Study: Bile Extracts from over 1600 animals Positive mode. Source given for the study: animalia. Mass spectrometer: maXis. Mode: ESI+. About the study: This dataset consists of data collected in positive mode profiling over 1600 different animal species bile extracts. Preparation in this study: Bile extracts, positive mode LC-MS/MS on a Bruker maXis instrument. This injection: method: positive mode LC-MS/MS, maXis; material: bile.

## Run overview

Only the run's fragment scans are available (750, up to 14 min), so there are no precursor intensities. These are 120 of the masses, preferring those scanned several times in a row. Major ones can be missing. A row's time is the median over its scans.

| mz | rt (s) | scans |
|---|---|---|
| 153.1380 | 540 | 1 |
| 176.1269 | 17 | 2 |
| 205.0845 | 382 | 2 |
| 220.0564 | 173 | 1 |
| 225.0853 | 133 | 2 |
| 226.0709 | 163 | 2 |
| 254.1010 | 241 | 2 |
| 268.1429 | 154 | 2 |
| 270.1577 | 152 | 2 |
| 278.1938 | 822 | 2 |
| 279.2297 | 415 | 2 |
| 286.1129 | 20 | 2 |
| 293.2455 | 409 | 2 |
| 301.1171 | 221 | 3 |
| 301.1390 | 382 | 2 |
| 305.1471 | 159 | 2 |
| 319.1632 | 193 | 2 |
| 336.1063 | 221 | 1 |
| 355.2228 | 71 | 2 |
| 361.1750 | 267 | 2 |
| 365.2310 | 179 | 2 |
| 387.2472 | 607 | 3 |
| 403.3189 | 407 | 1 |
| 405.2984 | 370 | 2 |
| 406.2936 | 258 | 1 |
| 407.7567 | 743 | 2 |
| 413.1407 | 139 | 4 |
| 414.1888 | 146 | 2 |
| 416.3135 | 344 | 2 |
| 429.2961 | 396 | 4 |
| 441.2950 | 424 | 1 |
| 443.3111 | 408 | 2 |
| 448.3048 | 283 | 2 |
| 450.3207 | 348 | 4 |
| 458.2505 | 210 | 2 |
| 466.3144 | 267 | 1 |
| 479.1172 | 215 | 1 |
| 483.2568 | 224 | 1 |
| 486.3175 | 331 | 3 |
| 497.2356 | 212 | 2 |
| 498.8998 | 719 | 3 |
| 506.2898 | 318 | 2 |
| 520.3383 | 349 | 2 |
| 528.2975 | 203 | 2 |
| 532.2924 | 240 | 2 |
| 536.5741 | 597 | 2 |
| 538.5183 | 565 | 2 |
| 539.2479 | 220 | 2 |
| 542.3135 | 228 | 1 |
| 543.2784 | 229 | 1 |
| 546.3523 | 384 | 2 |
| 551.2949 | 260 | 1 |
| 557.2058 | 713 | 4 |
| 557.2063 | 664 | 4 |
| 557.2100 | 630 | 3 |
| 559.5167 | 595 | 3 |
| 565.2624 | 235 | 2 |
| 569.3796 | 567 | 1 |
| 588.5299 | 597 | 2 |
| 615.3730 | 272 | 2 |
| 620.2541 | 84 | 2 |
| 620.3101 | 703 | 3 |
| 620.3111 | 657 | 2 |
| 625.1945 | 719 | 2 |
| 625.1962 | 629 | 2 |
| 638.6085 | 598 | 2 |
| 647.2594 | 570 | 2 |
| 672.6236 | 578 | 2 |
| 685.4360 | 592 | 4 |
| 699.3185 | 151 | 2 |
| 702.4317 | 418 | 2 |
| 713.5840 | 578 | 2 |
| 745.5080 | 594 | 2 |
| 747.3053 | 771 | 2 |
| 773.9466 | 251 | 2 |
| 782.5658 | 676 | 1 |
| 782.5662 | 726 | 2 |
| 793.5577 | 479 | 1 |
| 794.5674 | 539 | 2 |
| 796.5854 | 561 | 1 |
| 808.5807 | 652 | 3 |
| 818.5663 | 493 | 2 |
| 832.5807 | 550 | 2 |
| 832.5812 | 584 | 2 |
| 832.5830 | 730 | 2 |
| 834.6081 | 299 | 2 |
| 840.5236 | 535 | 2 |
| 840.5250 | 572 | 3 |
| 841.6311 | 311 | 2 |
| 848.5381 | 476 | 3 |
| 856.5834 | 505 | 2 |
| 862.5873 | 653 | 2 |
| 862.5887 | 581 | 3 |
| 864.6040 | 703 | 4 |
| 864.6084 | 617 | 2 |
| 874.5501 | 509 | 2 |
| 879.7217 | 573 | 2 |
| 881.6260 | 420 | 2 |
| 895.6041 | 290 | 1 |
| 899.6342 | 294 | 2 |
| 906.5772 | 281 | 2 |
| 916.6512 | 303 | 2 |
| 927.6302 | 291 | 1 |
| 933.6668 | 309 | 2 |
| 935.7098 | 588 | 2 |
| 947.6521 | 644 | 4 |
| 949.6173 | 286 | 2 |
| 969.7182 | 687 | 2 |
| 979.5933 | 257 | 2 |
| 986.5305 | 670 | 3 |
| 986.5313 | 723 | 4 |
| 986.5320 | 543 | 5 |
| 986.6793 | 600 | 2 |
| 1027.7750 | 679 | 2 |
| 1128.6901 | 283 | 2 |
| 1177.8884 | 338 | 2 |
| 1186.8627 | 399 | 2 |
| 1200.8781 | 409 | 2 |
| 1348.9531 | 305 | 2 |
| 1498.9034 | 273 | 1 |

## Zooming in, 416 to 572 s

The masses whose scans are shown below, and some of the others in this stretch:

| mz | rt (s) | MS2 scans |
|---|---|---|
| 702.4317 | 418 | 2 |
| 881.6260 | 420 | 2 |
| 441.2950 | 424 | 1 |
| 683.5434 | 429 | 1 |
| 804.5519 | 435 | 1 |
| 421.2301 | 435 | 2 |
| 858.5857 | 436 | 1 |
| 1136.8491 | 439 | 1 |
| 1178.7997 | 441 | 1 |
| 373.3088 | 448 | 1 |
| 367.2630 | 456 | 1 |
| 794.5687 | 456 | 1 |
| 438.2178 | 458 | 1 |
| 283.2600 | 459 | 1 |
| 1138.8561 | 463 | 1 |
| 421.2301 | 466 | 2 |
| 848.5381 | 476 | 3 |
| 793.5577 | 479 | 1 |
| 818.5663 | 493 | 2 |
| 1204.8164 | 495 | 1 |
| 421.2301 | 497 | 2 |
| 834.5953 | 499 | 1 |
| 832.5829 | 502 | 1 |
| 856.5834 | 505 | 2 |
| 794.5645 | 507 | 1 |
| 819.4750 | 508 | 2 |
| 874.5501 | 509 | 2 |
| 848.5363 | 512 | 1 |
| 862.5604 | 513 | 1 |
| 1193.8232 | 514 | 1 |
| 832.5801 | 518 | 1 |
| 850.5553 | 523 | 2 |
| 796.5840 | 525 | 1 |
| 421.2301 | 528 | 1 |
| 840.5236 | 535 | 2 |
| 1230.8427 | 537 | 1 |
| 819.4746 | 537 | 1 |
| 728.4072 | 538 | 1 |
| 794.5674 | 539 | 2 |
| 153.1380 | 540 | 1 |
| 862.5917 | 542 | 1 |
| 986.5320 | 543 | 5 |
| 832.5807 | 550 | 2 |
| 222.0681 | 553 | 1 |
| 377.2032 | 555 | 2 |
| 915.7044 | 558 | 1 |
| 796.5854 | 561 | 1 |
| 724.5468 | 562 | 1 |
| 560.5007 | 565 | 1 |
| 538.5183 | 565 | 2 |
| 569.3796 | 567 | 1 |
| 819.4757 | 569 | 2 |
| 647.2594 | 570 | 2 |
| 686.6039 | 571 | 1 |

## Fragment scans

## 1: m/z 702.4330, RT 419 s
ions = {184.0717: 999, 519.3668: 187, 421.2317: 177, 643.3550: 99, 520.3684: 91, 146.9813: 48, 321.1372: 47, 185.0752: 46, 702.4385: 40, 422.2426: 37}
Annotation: The ion is C34H66NNaO10P+. Class: Glycerophospholipids.
Peak formulas, by exact mass: 643.3550 = C31H57NaO10P+ (loss of C3H9N); 146.9813 = C2H5NaO4P+

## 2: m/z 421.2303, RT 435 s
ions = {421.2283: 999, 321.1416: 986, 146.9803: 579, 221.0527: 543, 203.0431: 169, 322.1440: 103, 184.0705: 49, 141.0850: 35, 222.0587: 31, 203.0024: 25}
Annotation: Ion C18H39NaO7P+, likely [M+Na]+ of C18H39O7P; structure open. Class: Organic phosphoric acids and derivatives.
Possible structures for C18H39O7P [M+Na]+ (probability): Tri(butoxyethyl)phosphate, CCCCOCCOP(=O)(OCCOCCCC)OCCOCCCC 17%; not listed 83%
Peak formulas, by exact mass: 421.2283 = C18H39NaO7P+ precursor; 321.1416 = C12H27NaO6P+ (loss of C6H12O); 221.0527 = C6H15NaO5P+; 203.0431 = C6H13NaO4P+; 146.9803 = C2H5NaO4P+

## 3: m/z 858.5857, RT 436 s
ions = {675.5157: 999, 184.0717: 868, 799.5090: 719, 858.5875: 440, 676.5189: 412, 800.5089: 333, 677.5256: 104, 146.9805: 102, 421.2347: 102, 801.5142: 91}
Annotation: Ion C46H85NO11P+, likely [M+H]+ of C46H84NO11P; structure open. This scan alone may not settle the call.
Peak formulas, by exact mass: 858.5875 = C46H85NO11P+ precursor; 799.5090 = C43H76O11P+ (loss of C3H9N); 675.5157 = C41H71O7+ (loss of C5H14NO4P); 184.0717 = C5H15NO4P+

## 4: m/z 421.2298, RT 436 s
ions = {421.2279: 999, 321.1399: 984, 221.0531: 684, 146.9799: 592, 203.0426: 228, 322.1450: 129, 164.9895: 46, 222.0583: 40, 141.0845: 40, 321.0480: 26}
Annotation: Ion C18H39NaO7P+, likely [M+Na]+ of C18H39O7P; structure open. Class: Organic phosphoric acids and derivatives.
Possible structures for C18H39O7P [M+Na]+ (probability): Tri(butoxyethyl)phosphate, CCCCOCCOP(=O)(OCCOCCCC)OCCOCCCC 17%; not listed 83%
Peak formulas, by exact mass: 421.2279 = C18H39NaO7P+ precursor; 321.1399 = C12H27NaO6P+ (loss of C6H12O); 221.0531 = C6H15NaO5P+; 203.0426 = C6H13NaO4P+; 146.9799 = C2H5NaO4P+

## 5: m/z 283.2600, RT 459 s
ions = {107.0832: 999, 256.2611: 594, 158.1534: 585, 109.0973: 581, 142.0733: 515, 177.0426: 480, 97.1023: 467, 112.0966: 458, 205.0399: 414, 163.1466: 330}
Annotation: Tentative composition C18H35O2+. This scan alone may not settle the call. Some main peaks are unassigned, so the spectrum may be mixed.

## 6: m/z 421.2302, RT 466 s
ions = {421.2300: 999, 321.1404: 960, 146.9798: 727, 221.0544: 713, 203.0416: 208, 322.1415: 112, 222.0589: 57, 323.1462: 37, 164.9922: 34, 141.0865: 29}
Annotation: Ion C18H39NaO7P+, likely [M+Na]+ of C18H39O7P; structure open. Class: Organic phosphoric acids and derivatives.
Possible structures for C18H39O7P [M+Na]+ (probability): Tri(butoxyethyl)phosphate, CCCCOCCOP(=O)(OCCOCCCC)OCCOCCCC 17%; not listed 83%
Peak formulas, by exact mass: 421.2300 = C18H39NaO7P+ precursor; 321.1404 = C12H27NaO6P+ (loss of C6H12O); 203.0416 = C6H13NaO4P+; 146.9798 = C2H5NaO4P+

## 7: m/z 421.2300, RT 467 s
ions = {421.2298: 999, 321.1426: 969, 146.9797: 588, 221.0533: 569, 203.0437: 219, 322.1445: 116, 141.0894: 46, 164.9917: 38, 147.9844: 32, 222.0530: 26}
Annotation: Ion C18H39NaO7P+, likely [M+Na]+ of C18H39O7P; structure open. Class: Organic phosphoric acids and derivatives.
Possible structures for C18H39O7P [M+Na]+ (probability): Tri(butoxyethyl)phosphate, CCCCOCCOP(=O)(OCCOCCCC)OCCOCCCC 17%; not listed 83%
Peak formulas, by exact mass: 421.2298 = C18H39NaO7P+ precursor; 321.1426 = C12H27NaO6P+ (loss of C6H12O); 221.0533 = C6H15NaO5P+; 146.9797 = C2H5NaO4P+; 141.0894 = C8H13O2+

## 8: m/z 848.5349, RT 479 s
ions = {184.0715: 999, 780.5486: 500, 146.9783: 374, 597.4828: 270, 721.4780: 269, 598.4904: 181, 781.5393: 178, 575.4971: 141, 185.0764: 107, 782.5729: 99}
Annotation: Tentative composition C45H80NNaO10P+. Another ion of the same compound would help confirm this.

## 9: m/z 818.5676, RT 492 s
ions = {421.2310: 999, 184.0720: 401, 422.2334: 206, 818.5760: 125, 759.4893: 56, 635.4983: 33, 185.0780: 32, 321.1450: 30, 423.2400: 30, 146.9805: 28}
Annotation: Tentative composition C47H81NO8P+.
Peak formulas, by exact mass: 759.4893 = C44H72O8P+ (loss of C3H9N); 184.0720 = C5H15NO4P+

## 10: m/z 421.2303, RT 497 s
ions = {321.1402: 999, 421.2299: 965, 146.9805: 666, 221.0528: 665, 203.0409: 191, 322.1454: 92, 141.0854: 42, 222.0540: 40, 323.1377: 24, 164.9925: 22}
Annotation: The ion is C18H39NaO7P+. Class: Organic phosphoric acids and derivatives.
Peak formulas, by exact mass: 421.2299 = C18H39NaO7P+ precursor; 321.1402 = C12H27NaO6P+ (loss of C6H12O); 221.0528 = C6H15NaO5P+; 146.9805 = C2H5NaO4P+

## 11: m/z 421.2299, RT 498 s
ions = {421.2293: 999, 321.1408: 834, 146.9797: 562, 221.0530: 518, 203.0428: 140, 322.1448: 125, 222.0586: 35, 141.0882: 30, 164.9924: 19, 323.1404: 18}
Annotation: Ion C18H39NaO7P+, likely [M+Na]+ of C18H39O7P; structure open. Class: Organic phosphoric acids and derivatives.
Possible structures for C18H39O7P [M+Na]+ (probability): Tri(butoxyethyl)phosphate, CCCCOCCOP(=O)(OCCOCCCC)OCCOCCCC 17%; not listed 83%
Peak formulas, by exact mass: 421.2293 = C18H39NaO7P+ precursor; 321.1408 = C12H27NaO6P+ (loss of C6H12O); 221.0530 = C6H15NaO5P+; 203.0428 = C6H13NaO4P+; 146.9797 = C2H5NaO4P+

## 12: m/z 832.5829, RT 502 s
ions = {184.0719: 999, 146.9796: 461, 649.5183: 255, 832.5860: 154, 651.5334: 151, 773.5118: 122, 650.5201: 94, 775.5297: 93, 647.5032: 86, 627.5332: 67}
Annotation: Tentative composition C46H84NNaO8P+. Class: Glycerophospholipids.
Peak formulas, by exact mass: 832.5860 = C46H84NNaO8P+ precursor; 651.5334 = C43H71O4+; 649.5183 = C43H69O4+; 146.9796 = C2H5NaO4P+

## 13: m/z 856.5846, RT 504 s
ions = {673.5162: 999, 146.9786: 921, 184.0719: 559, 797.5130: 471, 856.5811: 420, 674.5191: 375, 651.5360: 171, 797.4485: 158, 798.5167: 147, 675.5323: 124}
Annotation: Ion C48H84NNaO8P+, likely [M+Na]+ of C48H84NO8P; structure open. Class: Glycerophospholipids. This scan alone may not settle the call.

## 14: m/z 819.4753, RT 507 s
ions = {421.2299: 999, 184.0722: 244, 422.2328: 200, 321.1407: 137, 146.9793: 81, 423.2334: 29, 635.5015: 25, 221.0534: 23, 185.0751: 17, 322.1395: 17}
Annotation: The ion is C36H78NaO14P2+. Class: Organic phosphoric acids and derivatives.
Peak formulas, by exact mass: 321.1407 = C12H27NaO6P+

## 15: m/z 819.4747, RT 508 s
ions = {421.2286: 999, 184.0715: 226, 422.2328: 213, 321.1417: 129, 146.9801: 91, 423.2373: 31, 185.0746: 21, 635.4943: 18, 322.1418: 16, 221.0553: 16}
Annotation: The ion is C36H78NaO14P2+. Class: Organic phosphoric acids and derivatives.

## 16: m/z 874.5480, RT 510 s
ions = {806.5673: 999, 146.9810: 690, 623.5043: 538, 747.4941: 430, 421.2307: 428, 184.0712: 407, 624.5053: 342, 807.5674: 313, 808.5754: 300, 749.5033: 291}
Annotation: Tentative composition C47H82NNaO10P+. Another ion of the same compound would help confirm this.
Peak formulas, by exact mass: 146.9810 = C2H5NaO4P+

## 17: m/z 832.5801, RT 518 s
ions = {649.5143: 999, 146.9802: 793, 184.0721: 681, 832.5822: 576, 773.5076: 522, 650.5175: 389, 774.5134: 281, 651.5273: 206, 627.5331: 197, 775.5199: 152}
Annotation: Tentative composition C46H84NNaO8P+. Class: Glycerophospholipids.
Peak formulas, by exact mass: 832.5822 = C46H84NNaO8P+ precursor; 775.5199 = C43H77NaO8P+ (loss of C3H7N); 773.5076 = C43H75NaO8P+ (loss of C3H9N); 146.9802 = C2H5NaO4P+

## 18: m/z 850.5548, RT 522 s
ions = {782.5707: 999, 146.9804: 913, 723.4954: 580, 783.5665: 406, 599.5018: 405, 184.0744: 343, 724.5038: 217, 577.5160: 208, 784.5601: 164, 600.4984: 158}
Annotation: Tentative composition C45H82NNaO10P+. Another ion of the same compound would help confirm this.
Peak formulas, by exact mass: 146.9804 = C2H5NaO4P+

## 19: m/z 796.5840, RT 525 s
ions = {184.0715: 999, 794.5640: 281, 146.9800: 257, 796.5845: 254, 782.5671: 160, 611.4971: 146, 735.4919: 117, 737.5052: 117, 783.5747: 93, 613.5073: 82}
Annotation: Ion C45H83NO8P+, likely [M+H]+ of C45H82NO8P; structure open. Class: Glycerophospholipids.
Peak formulas, by exact mass: 796.5845 = C45H83NO8P+ precursor; 782.5671 = C44H81NO8P+ (loss of CH2); 737.5052 = C42H74O8P+ (loss of C3H9N); 184.0715 = C5H15NO4P+

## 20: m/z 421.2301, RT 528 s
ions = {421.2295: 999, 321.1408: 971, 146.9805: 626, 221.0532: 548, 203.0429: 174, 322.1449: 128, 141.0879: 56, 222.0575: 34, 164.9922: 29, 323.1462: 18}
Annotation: Ion C18H39NaO7P+, likely [M+Na]+ of C18H39O7P; structure open. Class: Organic phosphoric acids and derivatives.
Possible structures for C18H39O7P [M+Na]+ (probability): Tri(butoxyethyl)phosphate, CCCCOCCOP(=O)(OCCOCCCC)OCCOCCCC 17%; not listed 83%
Peak formulas, by exact mass: 421.2295 = C18H39NaO7P+ precursor; 321.1408 = C12H27NaO6P+ (loss of C6H12O); 221.0532 = C6H15NaO5P+; 203.0429 = C6H13NaO4P+; 146.9805 = C2H5NaO4P+; 141.0879 = C6H14NaO2+

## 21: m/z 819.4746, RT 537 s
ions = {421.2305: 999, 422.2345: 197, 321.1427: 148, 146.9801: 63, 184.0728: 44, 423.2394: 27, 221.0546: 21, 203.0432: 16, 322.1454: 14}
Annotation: The ion is C36H78NaO14P2+. Class: Organic phosphoric acids and derivatives.

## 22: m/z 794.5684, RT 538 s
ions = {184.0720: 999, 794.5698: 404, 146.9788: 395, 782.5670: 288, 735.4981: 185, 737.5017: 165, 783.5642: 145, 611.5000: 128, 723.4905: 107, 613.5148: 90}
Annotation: Tentative composition C45H81NO8P+.
Peak formulas, by exact mass: 794.5698 = C45H81NO8P+ precursor; 737.5017 = C42H74O8P+ (loss of C3H7N); 723.4905 = C41H72O8P+ (loss of C4H9N); 613.5148 = C40H69O4+ (loss of C5H12NO4P); 184.0720 = C5H15NO4P+

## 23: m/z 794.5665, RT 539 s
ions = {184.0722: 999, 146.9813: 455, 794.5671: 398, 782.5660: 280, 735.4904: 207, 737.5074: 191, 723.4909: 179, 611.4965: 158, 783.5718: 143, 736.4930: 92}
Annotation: Tentative composition C45H81NO8P+.
Peak formulas, by exact mass: 794.5671 = C45H81NO8P+ precursor; 737.5074 = C42H74O8P+ (loss of C3H7N); 735.4904 = C42H72O8P+ (loss of C3H9N); 723.4909 = C41H72O8P+ (loss of C4H9N); 184.0722 = C5H15NO4P+

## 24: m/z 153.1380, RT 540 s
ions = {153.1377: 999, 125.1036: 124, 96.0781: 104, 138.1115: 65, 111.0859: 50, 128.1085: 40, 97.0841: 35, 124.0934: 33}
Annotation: The ion is C9H17N2+. This scan alone may not settle the call.

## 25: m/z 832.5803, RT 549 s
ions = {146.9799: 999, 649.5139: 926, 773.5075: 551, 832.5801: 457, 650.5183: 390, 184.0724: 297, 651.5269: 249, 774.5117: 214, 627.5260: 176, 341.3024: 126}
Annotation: Tentative composition C46H84NNaO8P+.
Peak formulas, by exact mass: 832.5801 = C46H84NNaO8P+ precursor; 773.5075 = C43H75NaO8P+ (loss of C3H9N); 341.3024 = C21H41O3+; 146.9799 = C2H5NaO4P+

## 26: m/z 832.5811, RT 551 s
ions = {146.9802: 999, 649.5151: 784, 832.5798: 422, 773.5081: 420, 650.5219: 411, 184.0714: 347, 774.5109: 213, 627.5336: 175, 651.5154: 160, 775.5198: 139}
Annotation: Tentative composition C46H84NNaO8P+. Class: Glycerophospholipids.
Peak formulas, by exact mass: 832.5798 = C46H84NNaO8P+ precursor; 775.5198 = C43H77NaO8P+ (loss of C3H7N); 773.5081 = C43H75NaO8P+ (loss of C3H9N); 146.9802 = C2H5NaO4P+

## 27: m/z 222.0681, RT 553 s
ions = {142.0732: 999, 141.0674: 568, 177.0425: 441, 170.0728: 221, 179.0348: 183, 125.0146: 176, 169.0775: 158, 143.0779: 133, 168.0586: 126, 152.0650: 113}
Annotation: Tentative composition C12H13ClNO+. The call may need more than this one scan. Some main peaks are unassigned, so the spectrum may be mixed.

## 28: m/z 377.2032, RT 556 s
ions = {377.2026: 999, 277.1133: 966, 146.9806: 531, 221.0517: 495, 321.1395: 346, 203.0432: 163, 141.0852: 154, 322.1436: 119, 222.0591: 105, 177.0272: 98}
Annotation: Ion C16H35NaO6P+, likely [M+Na]+ of C16H35O6P; structure open. Class: Organic phosphoric acids and derivatives.
Possible structures for C16H35O6P [M+Na]+ (probability): CCCCOCCOP(=O)(OCCCC)OCCOCCCC (in silico) 22%; not listed 78%
Peak formulas, by exact mass: 377.2026 = C16H35NaO6P+ precursor; 321.1395 = C12H27NaO6P+ (loss of C4H8); 277.1133 = C10H23NaO5P+ (loss of C6H12O); 221.0517 = C6H15NaO5P+ (loss of C10H20O); 203.0432 = C6H13NaO4P+ (loss of C10H22O2); 177.0272 = C4H11NaO4P+; 146.9806 = C2H5NaO4P+

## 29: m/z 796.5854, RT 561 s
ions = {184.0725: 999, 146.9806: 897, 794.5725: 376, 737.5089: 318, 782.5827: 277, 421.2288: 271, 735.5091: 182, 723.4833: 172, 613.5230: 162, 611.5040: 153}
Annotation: Tentative composition C45H83NO8P+.
Peak formulas, by exact mass: 737.5089 = C42H74O8P+ (loss of C3H9N); 184.0725 = C5H15NO4P+

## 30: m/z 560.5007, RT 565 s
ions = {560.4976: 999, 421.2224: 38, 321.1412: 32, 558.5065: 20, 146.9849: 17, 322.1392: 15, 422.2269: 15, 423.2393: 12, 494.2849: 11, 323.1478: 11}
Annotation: The ion is C34H67NNaO3+. Another ion of the same compound would help confirm this.

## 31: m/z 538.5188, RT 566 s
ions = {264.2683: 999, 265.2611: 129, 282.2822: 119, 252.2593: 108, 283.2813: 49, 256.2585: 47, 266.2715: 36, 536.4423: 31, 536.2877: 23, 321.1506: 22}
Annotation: A weak lead: Cer 34:1;O2, C34H67NO3, [M+H]+. This scan alone may not settle the call.
Peak formulas, by exact mass: 264.2683 = C18H34N+

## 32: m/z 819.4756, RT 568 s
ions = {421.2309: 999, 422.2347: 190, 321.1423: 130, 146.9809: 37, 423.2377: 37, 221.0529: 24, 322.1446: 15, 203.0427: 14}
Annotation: The ion is C36H78NaO14P2+. Class: Organic phosphoric acids and derivatives.

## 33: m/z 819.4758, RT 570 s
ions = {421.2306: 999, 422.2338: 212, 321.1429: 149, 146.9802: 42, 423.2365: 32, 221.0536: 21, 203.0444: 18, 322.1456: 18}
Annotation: The ion is C36H78NaO14P2+. Class: Organic phosphoric acids and derivatives.

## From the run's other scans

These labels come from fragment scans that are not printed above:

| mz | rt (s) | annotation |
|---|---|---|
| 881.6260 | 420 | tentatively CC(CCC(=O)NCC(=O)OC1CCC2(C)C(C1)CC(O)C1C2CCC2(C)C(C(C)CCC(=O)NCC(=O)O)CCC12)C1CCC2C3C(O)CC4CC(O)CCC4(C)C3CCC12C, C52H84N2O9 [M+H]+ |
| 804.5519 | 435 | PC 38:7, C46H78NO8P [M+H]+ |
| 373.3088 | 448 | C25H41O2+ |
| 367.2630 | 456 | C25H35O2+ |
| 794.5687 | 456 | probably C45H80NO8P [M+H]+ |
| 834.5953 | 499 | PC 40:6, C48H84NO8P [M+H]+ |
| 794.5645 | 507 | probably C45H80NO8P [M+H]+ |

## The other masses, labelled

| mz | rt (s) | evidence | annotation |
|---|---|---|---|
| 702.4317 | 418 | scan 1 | C34H66NNaO10P+ |
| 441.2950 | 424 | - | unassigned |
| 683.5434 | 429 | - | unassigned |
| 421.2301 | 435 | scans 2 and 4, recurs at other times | probably C18H39O7P [M+Na]+ (perhaps background, or a peak's tail) |
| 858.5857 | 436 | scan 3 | probably C46H84NO11P [M+H]+ |
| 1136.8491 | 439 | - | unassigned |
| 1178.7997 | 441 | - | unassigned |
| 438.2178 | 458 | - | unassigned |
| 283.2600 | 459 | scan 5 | tentatively C18H35O2+ (the spectrum may be mixed) |
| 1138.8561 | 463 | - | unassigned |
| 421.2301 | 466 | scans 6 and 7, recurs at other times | probably C18H39O7P [M+Na]+ (perhaps background, or a peak's tail) |
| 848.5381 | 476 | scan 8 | tentatively C45H80NNaO10P+ |
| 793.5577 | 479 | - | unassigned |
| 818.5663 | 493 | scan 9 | tentatively C47H81NO8P+ |
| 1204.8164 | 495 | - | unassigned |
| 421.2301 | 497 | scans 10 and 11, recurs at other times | probably C18H39O7P [M+Na]+ (perhaps background, or a peak's tail) |
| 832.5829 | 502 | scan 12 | tentatively C46H84NNaO8P+ |
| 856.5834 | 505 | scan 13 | probably C48H84NO8P [M+Na]+ |
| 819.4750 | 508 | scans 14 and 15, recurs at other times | C36H78NaO14P2+ (perhaps background, or a peak's tail) |
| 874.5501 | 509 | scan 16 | tentatively C47H82NNaO10P+ |
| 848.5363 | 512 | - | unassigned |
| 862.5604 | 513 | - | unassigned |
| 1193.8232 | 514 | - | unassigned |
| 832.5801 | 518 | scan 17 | tentatively C46H84NNaO8P+ |
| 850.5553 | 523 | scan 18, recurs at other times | tentatively C45H82NNaO10P+ (perhaps background, or a peak's tail) |
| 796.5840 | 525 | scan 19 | probably C45H82NO8P [M+H]+ |
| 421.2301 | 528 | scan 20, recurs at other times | probably C18H39O7P [M+Na]+ (perhaps background, or a peak's tail) |
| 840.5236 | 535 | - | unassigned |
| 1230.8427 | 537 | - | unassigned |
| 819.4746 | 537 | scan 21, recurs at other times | C36H78NaO14P2+ (perhaps background, or a peak's tail) |
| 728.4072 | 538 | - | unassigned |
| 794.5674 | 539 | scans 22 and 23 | tentatively C45H81NO8P+ |
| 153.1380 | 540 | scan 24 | probably C9H17N2+ |
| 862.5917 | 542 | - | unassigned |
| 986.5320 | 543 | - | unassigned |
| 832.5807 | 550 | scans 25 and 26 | tentatively C46H84NNaO8P+ |
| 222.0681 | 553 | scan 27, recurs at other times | tentatively C12H13ClNO+ (the spectrum may be mixed) (perhaps background, or a peak's tail) |
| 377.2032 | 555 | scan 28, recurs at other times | probably C16H35O6P [M+Na]+ (perhaps background, or a peak's tail) |
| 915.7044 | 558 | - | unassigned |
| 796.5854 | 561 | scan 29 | tentatively C45H83NO8P+ |
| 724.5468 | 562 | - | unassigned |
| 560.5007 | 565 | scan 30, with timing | probably [M+Na]+ of the molecule that gives 538.5183 (tentatively Cer 34:1;O2) |
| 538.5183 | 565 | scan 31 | tentatively Cer 34:1;O2, C34H67NO3 [M+H]+ |
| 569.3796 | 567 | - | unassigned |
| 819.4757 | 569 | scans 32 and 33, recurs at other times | C36H78NaO14P2+ (perhaps background, or a peak's tail) |
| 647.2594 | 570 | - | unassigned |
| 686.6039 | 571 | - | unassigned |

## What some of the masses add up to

- At 565 s, 2 masses probably come from one molecule, tentatively Cer 34:1;O2 (C34H67NO3): 538.5183 [M+H]+ and 560.5007 [M+Na]+.